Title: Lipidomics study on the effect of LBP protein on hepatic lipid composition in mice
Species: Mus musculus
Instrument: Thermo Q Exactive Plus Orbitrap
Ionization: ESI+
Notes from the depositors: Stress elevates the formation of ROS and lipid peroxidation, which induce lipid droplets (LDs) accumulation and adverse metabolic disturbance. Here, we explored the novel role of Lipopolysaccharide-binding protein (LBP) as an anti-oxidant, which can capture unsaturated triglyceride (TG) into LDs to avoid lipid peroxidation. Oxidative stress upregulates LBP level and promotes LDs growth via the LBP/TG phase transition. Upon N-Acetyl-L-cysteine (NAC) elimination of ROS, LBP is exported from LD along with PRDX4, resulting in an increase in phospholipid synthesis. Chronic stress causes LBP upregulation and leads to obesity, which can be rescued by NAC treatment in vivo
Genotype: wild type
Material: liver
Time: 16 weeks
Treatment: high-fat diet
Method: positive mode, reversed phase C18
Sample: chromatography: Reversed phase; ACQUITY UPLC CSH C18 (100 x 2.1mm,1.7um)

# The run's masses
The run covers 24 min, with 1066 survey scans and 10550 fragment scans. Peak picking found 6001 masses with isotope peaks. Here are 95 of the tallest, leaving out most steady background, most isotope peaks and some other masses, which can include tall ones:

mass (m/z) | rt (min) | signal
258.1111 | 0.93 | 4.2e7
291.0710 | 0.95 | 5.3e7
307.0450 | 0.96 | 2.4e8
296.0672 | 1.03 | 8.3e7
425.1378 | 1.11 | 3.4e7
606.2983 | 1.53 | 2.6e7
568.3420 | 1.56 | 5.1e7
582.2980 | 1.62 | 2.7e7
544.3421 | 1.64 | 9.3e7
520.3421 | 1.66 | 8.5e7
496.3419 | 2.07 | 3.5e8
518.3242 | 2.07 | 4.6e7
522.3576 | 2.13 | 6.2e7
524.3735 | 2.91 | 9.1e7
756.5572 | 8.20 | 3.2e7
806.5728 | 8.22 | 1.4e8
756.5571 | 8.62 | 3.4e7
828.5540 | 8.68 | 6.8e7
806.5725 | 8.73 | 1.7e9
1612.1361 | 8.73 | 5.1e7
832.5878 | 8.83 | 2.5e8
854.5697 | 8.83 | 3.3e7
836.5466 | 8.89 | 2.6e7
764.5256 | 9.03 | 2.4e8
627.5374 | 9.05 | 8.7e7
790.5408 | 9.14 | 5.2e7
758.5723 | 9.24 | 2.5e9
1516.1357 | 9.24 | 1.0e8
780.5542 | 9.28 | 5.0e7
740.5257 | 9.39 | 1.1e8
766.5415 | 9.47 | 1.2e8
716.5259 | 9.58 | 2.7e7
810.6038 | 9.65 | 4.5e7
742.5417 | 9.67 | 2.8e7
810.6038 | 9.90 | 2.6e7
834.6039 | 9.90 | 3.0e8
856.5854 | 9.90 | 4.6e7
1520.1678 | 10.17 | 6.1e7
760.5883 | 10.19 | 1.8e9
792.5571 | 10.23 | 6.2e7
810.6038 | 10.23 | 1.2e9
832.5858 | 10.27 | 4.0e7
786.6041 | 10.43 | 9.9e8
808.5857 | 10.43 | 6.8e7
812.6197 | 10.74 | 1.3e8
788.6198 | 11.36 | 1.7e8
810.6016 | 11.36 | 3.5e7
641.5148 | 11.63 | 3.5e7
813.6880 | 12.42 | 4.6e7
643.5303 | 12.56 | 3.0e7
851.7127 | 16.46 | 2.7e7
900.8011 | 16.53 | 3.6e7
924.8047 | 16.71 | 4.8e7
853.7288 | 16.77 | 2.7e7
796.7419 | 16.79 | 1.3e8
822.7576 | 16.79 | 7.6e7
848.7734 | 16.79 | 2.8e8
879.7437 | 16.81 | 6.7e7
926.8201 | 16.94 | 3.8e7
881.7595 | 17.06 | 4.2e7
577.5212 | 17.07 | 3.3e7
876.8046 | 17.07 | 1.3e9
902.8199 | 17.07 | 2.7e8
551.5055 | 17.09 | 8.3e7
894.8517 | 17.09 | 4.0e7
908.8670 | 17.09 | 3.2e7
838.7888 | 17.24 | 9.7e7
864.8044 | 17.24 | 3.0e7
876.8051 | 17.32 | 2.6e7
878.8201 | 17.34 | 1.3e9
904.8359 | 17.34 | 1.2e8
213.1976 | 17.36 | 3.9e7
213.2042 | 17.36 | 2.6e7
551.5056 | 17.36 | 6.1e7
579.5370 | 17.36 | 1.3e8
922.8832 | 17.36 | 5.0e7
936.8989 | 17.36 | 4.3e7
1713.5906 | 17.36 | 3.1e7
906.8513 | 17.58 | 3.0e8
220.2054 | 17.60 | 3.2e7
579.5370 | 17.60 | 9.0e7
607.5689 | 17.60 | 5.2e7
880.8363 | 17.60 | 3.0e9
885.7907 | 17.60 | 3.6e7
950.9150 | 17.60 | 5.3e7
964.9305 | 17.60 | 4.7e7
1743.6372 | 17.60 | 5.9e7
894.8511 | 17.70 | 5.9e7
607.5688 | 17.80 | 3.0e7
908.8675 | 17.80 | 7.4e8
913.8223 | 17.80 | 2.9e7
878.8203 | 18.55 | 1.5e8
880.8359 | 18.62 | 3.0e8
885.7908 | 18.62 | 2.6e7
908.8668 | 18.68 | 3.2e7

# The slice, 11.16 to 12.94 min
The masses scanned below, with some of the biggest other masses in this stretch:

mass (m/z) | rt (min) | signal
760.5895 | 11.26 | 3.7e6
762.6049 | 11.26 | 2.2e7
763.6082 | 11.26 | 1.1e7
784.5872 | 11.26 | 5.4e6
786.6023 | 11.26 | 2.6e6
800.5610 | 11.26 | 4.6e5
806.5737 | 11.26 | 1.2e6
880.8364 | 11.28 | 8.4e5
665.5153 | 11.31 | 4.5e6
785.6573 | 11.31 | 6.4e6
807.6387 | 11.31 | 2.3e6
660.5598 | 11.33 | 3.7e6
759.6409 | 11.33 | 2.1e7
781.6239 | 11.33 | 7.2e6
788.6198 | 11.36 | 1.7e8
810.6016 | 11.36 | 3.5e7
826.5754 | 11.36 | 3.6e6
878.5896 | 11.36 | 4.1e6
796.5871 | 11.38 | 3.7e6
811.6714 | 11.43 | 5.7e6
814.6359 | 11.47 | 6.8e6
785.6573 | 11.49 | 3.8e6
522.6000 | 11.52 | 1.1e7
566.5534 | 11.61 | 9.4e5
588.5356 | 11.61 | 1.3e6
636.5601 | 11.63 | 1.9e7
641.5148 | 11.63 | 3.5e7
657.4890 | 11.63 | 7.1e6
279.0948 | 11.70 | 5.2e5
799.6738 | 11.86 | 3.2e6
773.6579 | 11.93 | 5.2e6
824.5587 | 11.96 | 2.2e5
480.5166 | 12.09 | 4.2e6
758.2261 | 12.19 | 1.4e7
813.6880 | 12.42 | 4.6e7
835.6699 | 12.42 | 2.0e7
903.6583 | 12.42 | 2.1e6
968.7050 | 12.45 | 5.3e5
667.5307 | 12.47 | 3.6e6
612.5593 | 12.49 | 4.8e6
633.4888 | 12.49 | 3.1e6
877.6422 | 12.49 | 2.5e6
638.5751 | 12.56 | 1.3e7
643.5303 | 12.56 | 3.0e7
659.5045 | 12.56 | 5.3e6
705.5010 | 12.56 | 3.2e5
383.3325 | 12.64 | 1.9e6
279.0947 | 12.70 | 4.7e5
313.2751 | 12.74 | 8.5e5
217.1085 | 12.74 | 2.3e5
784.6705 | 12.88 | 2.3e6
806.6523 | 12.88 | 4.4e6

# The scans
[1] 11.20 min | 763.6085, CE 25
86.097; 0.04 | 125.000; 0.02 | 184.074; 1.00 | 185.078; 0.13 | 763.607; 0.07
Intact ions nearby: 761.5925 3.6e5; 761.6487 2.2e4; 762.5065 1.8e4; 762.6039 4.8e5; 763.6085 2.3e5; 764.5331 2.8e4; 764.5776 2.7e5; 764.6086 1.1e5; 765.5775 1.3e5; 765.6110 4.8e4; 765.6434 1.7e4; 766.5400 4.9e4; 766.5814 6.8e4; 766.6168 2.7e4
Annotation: Probably PC 34:0, C42H84NO8P, as [M+H]+. The selected precursor is its M+1 isotope peak. Confidence 0.89.

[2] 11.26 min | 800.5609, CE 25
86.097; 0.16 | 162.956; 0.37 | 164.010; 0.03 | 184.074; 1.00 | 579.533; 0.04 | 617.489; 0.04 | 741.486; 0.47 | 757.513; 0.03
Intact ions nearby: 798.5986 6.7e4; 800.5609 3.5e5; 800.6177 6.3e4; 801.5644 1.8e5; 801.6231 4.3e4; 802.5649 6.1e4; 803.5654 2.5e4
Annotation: The ion is C45H80NNaO7P+. This ion alone may not settle the call. Confidence 0.90.
Peak assignments:
- 86.097 C5H12N+
- 741.486 C42H71NaO7P+ (C3H9N lost)

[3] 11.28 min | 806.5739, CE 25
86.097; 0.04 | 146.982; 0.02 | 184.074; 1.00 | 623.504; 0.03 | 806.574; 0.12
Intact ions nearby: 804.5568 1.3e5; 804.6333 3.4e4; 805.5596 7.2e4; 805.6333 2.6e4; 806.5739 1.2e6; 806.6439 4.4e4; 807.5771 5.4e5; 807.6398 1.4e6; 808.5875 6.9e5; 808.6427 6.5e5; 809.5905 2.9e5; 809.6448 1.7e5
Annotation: Likely formula C46H80NO8P ([M+H]+, ion C46H81NO8P+). Confidence 0.93. Likely class: Glycerophospholipids.
Peak assignments:
- 86.097 C5H12N+
- 184.074 C5H15NO4P+
- 806.574 C46H81NO8P+ (precursor)

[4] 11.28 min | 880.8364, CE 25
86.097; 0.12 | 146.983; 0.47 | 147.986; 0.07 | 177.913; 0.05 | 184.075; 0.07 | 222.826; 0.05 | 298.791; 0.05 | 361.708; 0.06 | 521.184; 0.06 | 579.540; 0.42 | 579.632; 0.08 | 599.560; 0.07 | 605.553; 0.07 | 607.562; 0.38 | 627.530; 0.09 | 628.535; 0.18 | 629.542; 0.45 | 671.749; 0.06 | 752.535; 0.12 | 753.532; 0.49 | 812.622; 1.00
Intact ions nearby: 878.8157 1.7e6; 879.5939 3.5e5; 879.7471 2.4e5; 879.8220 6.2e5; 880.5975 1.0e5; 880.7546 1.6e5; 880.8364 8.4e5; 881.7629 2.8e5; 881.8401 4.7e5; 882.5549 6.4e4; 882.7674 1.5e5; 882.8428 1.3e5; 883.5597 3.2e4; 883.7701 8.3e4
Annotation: Best ion formula, uncertain: C55H110NO6+. Some main peaks are unassigned, so the spectrum may be mixed.

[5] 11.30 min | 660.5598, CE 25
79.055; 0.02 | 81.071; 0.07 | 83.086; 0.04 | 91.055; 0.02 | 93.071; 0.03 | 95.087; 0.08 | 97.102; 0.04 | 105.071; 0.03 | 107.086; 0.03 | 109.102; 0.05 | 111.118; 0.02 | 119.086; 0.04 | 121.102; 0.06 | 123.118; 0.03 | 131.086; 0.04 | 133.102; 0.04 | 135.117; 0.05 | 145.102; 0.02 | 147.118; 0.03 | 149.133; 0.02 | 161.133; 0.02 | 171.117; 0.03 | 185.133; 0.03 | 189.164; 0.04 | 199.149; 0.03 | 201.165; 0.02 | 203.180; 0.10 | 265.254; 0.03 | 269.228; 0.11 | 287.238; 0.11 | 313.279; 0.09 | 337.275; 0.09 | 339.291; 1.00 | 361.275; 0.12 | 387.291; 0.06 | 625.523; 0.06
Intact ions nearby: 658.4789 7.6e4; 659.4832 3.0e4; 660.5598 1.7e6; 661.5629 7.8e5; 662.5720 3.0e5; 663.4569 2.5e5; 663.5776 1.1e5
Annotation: Lipid: DG 18:1_20:4 (C41H70O5, [M+NH4]+).
Peak assignments:
- 81.071 C6H9+
- 83.086 C6H11+
- 95.087 C7H11+
- 109.102 C8H13+
- 119.086 C9H11+
- 121.102 C9H13+
- 133.102 C10H13+
- 135.117 C10H15+
- 203.180 C15H23+
- 269.228 C20H29+
- 337.275 C21H37O3+
- 339.291 C21H39O3+
- 387.291 C25H39O3+
- 625.523 C41H69O4+ (H2O + NH3 lost)

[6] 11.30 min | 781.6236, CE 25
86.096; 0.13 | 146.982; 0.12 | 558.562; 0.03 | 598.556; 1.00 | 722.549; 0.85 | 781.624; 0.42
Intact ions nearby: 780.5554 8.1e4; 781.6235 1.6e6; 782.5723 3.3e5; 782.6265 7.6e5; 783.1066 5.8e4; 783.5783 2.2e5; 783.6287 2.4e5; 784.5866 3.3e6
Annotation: Likely formula C43H87N2O6P ([M+Na]+, ion C43H87N2NaO6P+). Confidence 0.97. Likely class: Sphingolipids.
Peak assignments:
- 86.096 C5H12N+
- 146.982 C2H5NaO4P+
- 598.556 C38H73NNaO2+ (C5H14NO4P lost)
- 722.549 C40H78NNaO6P+ (C3H9N lost)
- 781.624 C43H87N2NaO6P+ (precursor)

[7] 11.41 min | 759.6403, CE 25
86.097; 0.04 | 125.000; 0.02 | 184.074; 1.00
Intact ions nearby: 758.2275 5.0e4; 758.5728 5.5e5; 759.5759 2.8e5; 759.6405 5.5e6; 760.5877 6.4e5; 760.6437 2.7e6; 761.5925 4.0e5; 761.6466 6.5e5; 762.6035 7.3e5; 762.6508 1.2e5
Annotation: Appears at about the same time as scan 6, and together they fit one molecule, C43H87N2O6P, as [M+Na]+ there and [M+H]+ here. Lipid SM 38:1;O2 (C43H87N2O6P, [M+H]+); chains and positions are not fixed. Confidence 0.93.
Peak assignments:
- 86.097 C5H12N+
- 184.074 C5H15NO4P+

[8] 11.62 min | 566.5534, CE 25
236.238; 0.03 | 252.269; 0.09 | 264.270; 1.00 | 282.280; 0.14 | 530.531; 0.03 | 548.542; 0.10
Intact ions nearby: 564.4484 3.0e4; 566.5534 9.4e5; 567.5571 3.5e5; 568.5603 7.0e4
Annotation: [M+H]+ of Cer 18:1;O2/18:0, C36H71NO3 (rule-based lipid annotation).
Peak assignments:
- 282.280 C18H36NO+
- 548.542 C36H70NO2+ (H2O lost)

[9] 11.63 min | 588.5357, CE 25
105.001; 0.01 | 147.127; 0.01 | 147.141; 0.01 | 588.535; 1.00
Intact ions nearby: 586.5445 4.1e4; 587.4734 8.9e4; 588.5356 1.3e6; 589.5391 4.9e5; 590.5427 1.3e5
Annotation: Appears at about the same time as scan 8, and the two masses fit one molecule, C36H71NO3, as [M+H]+ there and [M+Na]+ here. That would make the ion C36H71NNaO3+.

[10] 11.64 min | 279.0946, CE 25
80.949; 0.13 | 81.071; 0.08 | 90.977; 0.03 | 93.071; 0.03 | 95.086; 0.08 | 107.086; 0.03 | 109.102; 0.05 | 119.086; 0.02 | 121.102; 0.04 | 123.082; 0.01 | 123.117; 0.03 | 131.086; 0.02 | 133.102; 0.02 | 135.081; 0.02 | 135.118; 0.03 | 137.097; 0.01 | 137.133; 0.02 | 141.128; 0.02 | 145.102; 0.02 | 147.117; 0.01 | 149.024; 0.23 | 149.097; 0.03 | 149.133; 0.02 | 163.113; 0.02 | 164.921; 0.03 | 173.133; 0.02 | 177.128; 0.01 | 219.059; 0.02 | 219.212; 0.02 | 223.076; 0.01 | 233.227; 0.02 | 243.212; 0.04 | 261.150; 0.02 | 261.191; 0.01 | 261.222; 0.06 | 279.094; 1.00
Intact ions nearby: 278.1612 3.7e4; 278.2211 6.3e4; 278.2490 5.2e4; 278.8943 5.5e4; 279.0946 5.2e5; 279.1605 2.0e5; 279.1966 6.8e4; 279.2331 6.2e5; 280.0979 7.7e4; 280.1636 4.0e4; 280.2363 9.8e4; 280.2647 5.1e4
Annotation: Best ion formula, uncertain: C18H16OP+. This scan alone may not settle the call. The spectrum may be mixed.

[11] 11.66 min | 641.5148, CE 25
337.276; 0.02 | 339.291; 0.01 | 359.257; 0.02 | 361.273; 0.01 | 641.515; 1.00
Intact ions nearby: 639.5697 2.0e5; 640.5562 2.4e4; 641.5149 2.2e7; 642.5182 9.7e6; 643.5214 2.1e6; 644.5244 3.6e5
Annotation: Best ion formula, uncertain: C39H70NaO5+. Confidence 0.85. Likely class: Glycerolipids.
Peak assignments:
- 337.276 C21H37O3+
- 361.273 C21H38NaO3+
- 641.515 C39H70NaO5+ (precursor)

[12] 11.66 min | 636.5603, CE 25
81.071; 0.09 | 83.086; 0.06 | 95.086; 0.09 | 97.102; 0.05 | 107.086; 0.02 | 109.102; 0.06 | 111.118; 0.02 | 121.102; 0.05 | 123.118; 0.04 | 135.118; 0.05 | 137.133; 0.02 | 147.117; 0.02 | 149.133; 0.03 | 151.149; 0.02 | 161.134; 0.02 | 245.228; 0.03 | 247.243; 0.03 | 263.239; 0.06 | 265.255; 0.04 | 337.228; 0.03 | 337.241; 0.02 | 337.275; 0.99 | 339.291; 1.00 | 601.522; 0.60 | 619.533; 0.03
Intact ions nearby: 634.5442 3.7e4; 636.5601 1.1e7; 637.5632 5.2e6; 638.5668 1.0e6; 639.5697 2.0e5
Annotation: Appears at about the same time as scan 11, and together they fit one molecule, C39H70O5, as [M+Na]+ there and [M+NH4]+ here. DG 18:1_18:2, C39H70O5, [M+NH4]+; diacylglycerol by its class-specific fragments.
Peak assignments:
- 81.071 C6H9+
- 83.086 C6H11+
- 95.086 C7H11+
- 97.102 C7H13+
- 109.102 C8H13+
- 121.102 C9H13+
- 135.118 C10H15+
- 263.239 C18H31O+
- 339.291 C21H39O3+
- 601.522 C39H69O4+ (H2O + NH3 lost)

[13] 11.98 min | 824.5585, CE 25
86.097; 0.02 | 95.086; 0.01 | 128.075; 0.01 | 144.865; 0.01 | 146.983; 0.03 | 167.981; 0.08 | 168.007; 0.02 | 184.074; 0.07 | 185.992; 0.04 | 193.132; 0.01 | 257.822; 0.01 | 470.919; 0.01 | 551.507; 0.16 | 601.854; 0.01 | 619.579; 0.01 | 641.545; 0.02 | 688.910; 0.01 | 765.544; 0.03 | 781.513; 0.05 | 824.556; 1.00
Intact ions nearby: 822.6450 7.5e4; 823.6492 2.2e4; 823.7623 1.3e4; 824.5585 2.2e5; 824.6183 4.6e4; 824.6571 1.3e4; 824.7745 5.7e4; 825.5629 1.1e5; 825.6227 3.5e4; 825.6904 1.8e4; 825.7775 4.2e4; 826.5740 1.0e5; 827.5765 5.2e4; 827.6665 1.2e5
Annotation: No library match. No confident formula. Low-mass fragments fit 95.086 C7H11+, 86.097 C5H12N+.

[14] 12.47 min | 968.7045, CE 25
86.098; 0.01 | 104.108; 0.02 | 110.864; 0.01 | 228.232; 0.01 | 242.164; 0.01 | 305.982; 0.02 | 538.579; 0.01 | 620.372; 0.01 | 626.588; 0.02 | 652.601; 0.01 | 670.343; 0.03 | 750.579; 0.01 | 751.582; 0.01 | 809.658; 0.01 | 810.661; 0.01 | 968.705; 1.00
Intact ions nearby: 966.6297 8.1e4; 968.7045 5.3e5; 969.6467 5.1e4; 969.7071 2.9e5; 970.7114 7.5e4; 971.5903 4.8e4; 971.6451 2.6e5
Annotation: The ion is C52H99NNaO13+. This ion alone may not settle the call.

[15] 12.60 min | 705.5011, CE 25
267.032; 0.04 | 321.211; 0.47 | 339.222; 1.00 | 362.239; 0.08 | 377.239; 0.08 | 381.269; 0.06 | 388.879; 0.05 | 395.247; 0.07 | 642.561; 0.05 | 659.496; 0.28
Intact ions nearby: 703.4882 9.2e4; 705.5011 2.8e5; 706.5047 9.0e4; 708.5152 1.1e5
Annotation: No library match. Tentative formulas, best first: C40H70N2O6P+, score 0.31.

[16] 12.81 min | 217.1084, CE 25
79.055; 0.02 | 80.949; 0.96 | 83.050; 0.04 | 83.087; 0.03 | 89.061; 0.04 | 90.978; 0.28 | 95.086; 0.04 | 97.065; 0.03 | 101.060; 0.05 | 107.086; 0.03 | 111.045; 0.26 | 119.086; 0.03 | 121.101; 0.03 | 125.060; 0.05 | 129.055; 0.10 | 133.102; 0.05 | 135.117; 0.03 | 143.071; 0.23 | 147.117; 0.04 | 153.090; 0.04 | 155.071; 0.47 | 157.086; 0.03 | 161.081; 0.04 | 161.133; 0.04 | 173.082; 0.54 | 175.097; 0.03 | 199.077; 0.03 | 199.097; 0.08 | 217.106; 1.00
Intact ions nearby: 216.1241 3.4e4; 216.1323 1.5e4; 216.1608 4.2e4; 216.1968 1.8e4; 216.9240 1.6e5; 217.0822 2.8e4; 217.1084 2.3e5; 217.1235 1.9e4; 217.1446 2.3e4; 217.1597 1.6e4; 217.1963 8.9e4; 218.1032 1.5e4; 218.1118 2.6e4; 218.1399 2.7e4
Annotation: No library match. No confident formula. Low-mass fragments fit 111.045 C6H7O2+, 101.060 C5H9O2+. The spectrum may be mixed.

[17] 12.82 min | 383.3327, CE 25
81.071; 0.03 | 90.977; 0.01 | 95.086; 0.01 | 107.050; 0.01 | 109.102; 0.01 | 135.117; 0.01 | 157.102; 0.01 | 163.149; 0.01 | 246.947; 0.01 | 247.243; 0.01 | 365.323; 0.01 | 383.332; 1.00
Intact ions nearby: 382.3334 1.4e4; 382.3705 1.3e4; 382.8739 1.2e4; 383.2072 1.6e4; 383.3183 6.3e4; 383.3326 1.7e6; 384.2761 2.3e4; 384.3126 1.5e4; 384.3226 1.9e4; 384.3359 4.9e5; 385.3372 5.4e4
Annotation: [M+H]+ of C27H42O; best candidate, uncertain: 3,5-cholestadien-7-one, CC(C)CCCC(C)C1CCC2C3C(=O)C=C4C=CCCC4(C)C3CCC12C. Confidence 0.51. Likely class: Steroids and steroid derivatives.
Peak assignments:
- 81.071 C6H9+
- 95.086 C7H11+
- 107.050 C7H7O+
- 109.102 C8H13+
- 135.117 C10H15+
- 157.102 C12H13+
- 163.149 C12H19+
- 365.323 C27H41+ (H2O lost)
- 383.332 C27H43O+ (precursor)
Ranked candidates:
- 3,5-cholestadien-7-one, CC(C)CCCC(C)C1CCC2C3C(=O)C=C4C=CCCC4(C)C3CCC12C as [M+H]+ 0.51
- CC(C)CCCC(C)C1CCC2C3=CC=C4CC(=O)CCC4(C)C3CCC21C as [M+H]+ 0.13
- 7-Oxocholesterol, CC(C)CCCC(C)C1CCC2C3C(=O)C=C4CC(O)CCC4(C)C3CCC12C as [M+H-H2O]+ 0.04
- CC(C)CCCC(C)C1CCC2C3C(C=O)=C4C=CCCC4(C)C3CCC12C as [M+H]+ 0.04
- something else 0.28

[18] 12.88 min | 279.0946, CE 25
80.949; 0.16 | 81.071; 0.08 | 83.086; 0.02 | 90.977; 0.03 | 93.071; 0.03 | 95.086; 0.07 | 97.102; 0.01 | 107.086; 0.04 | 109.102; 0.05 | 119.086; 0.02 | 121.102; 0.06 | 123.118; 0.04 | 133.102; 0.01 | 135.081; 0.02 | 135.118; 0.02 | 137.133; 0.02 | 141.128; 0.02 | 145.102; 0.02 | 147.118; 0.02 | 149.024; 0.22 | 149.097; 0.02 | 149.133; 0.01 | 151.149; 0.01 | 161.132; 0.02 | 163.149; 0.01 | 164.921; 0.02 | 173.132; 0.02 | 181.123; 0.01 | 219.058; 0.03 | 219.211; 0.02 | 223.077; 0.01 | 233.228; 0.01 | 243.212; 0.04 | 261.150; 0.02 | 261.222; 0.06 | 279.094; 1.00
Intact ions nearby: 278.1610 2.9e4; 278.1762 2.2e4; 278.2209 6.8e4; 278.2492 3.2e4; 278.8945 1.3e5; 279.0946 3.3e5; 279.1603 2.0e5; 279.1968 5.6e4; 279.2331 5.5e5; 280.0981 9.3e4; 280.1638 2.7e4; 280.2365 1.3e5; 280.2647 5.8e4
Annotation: Best ion formula, uncertain: C18H16OP+. This scan alone may not settle the call. The spectrum may be mixed.

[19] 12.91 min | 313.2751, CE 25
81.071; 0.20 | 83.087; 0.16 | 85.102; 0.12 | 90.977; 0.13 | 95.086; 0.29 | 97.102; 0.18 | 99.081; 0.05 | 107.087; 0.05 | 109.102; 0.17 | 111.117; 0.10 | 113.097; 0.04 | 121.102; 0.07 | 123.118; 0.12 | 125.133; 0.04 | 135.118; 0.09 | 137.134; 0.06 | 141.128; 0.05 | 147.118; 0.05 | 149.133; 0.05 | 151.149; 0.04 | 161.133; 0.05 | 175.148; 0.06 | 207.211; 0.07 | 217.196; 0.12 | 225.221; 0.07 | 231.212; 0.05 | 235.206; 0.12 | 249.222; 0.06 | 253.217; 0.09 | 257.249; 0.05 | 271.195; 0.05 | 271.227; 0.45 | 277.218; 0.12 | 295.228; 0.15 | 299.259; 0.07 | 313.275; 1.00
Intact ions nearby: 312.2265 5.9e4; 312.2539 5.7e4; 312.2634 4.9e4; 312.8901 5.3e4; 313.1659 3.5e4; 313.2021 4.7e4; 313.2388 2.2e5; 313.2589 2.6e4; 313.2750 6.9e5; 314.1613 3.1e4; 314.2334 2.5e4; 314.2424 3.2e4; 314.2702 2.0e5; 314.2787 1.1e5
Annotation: The ion is C19H37O3+. Possibly formed in the source. Confidence 0.99.
Peak assignments:
- 81.071 C6H9+
- 83.087 C6H11+
- 85.102 C6H13+
- 95.086 C7H11+
- 97.102 C7H13+
- 99.081 C6H11O+
- 107.087 C8H11+
- 109.102 C8H13+
- 111.117 C8H15+
- 113.097 C7H13O+
- 121.102 C9H13+
- 123.118 C9H15+ (C10H22O3 lost)
- 125.133 C9H17+ (C10H20O3 lost)
- 135.118 C10H15+
- 137.134 C10H17+ (C9H20O3 lost)
- 141.128 C9H17O+ (C10H20O2 lost)
- 147.118 C11H15+
- 149.133 C11H17+
- 151.149 C11H19+ (C8H18O3 lost)
- 161.133 C12H17+
- 231.212 C17H27+
- 257.249 C16H33O2+ (C3H4O lost)
- 313.275 C19H37O3+ (precursor)

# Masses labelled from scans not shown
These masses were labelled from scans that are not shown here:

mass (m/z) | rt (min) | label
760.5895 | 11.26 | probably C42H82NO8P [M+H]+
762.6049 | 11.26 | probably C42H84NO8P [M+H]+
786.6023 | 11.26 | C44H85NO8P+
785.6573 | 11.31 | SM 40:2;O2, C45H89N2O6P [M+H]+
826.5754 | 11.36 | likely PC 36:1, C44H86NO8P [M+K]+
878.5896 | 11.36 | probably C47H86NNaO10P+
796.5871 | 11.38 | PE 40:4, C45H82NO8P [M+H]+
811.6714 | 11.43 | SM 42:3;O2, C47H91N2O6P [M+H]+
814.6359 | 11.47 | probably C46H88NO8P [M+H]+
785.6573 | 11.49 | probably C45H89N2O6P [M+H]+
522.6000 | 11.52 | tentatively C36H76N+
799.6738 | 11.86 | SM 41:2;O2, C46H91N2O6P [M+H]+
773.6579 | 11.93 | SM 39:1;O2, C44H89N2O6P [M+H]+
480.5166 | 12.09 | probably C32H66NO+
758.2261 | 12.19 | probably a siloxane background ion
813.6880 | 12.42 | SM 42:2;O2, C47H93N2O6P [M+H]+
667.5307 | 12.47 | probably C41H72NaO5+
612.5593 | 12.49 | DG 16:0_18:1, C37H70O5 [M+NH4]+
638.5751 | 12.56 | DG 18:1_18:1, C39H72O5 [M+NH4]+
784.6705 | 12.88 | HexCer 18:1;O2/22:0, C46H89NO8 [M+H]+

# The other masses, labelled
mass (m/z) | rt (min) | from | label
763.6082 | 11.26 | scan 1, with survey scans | probably an isotope peak of 762.6049
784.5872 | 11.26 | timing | probably [M+Na]+ of the molecule that gives 762.6049 (C42H84NO8P)
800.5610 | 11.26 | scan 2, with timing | probably C45H80NNaO7P+, though it may just be [M+K]+ of the molecule that gives 762.6049 (C42H84NO8P)
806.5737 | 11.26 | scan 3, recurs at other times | probably C46H80NO8P [M+H]+ (perhaps background, or a peak's tail)
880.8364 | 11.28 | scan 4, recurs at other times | tentatively C55H110NO6+ (the spectrum may be mixed) (perhaps background, or a peak's tail)
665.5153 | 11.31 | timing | probably [M+Na]+ of the molecule that gives 660.5598 (DG 18:1_20:4)
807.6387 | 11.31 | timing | probably [M+Na]+ of the molecule that gives 785.6573 (SM 40:2;O2)
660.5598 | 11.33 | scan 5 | DG 18:1_20:4, C41H70O5 [M+NH4]+
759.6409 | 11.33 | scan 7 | SM 38:1;O2, C43H87N2O6P [M+H]+
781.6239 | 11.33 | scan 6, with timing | probably [M+Na]+ of the molecule that gives 759.6409 (SM 38:1;O2)
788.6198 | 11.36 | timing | probably [M+H]+ of the molecule that gives 826.5754 (likely PC 36:1)
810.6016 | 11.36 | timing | probably [M+Na]+ of the molecule that gives 826.5754 (likely PC 36:1)
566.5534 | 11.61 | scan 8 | Cer 18:1;O2/18:0, C36H71NO3 [M+H]+
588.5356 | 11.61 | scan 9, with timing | probably [M+Na]+ of the molecule that gives 566.5534 (Cer 18:1;O2/18:0)
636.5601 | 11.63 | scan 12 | DG 18:1_18:2, C39H70O5 [M+NH4]+
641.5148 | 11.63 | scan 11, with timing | probably [M+Na]+ of the molecule that gives 636.5601 (DG 18:1_18:2)
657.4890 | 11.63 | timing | probably [M+K]+ of the molecule that gives 636.5601 (DG 18:1_18:2)
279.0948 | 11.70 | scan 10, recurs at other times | tentatively C18H16OP+ (the spectrum may be mixed) (perhaps background, or a peak's tail)
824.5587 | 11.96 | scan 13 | unassigned
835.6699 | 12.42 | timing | probably [M+Na]+ of the molecule that gives 813.6880 (SM 42:2;O2)
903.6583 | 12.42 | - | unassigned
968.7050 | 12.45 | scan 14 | probably C52H99NNaO13+
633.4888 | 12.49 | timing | probably [M+K]+ of the molecule that gives 612.5593 (DG 16:0_18:1)
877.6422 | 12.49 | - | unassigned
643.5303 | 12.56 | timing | probably [M+Na]+ of the molecule that gives 638.5751 (DG 18:1_18:1)
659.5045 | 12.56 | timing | probably [M+K]+ of the molecule that gives 638.5751 (DG 18:1_18:1)
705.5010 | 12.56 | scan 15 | unassigned
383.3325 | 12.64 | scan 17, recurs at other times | tentatively 3,5-cholestadien-7-one, C27H42O [M+H]+ (perhaps background, or a peak's tail)
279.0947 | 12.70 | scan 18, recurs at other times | tentatively C18H16OP+ (the spectrum may be mixed) (perhaps background, or a peak's tail)
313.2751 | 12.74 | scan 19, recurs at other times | C19H37O3+ (perhaps background, or a peak's tail)
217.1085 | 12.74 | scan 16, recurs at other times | unassigned (perhaps background, or a peak's tail)
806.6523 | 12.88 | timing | probably [M+Na]+ of the molecule that gives 784.6705 (HexCer 18:1;O2/22:0)

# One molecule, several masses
- At 11.26 min, 2 masses probably come from one molecule, C42H84NO8P: 762.6049 [M+H]+ and 784.5872 [M+Na]+.
- At 11.31 min, 2 masses probably come from one molecule, SM 40:2;O2 (C45H89N2O6P): 785.6573 [M+H]+ and 807.6387 [M+Na]+.
- At 11.33 min, 2 masses probably come from one molecule, SM 38:1;O2 (C43H87N2O6P): 759.6409 [M+H]+ and 781.6239 [M+Na]+.
- At 11.33 min, 2 masses probably come from one molecule, DG 18:1_20:4 (C41H70O5): 660.5598 [M+NH4]+ and 665.5153 [M+Na]+.
- At 11.36 min, 3 masses probably come from one molecule, likely PC 36:1 (C44H86NO8P): 826.5754 [M+K]+, 788.6198 [M+H]+ and 810.6016 [M+Na]+.
- At 11.61 min, 2 masses probably come from one molecule, Cer 18:1;O2/18:0 (C36H71NO3): 566.5534 [M+H]+ and 588.5356 [M+Na]+.
- At 11.63 min, 3 masses probably come from one molecule, DG 18:1_18:2 (C39H70O5): 636.5601 [M+NH4]+, 641.5148 [M+Na]+ and 657.4890 [M+K]+.
- At 12.42 min, 2 masses probably come from one molecule, SM 42:2;O2 (C47H93N2O6P): 813.6880 [M+H]+ and 835.6699 [M+Na]+.
- At 12.49 min, 2 masses probably come from one molecule, DG 16:0_18:1 (C37H70O5): 612.5593 [M+NH4]+ and 633.4888 [M+K]+.
- At 12.56 min, 3 masses probably come from one molecule, DG 18:1_18:1 (C39H72O5): 638.5751 [M+NH4]+, 643.5303 [M+Na]+ and 659.5045 [M+K]+.
- At 12.88 min, 2 masses probably come from one molecule, HexCer 18:1;O2/22:0 (C46H89NO8): 784.6705 [M+H]+ and 806.6523 [M+Na]+.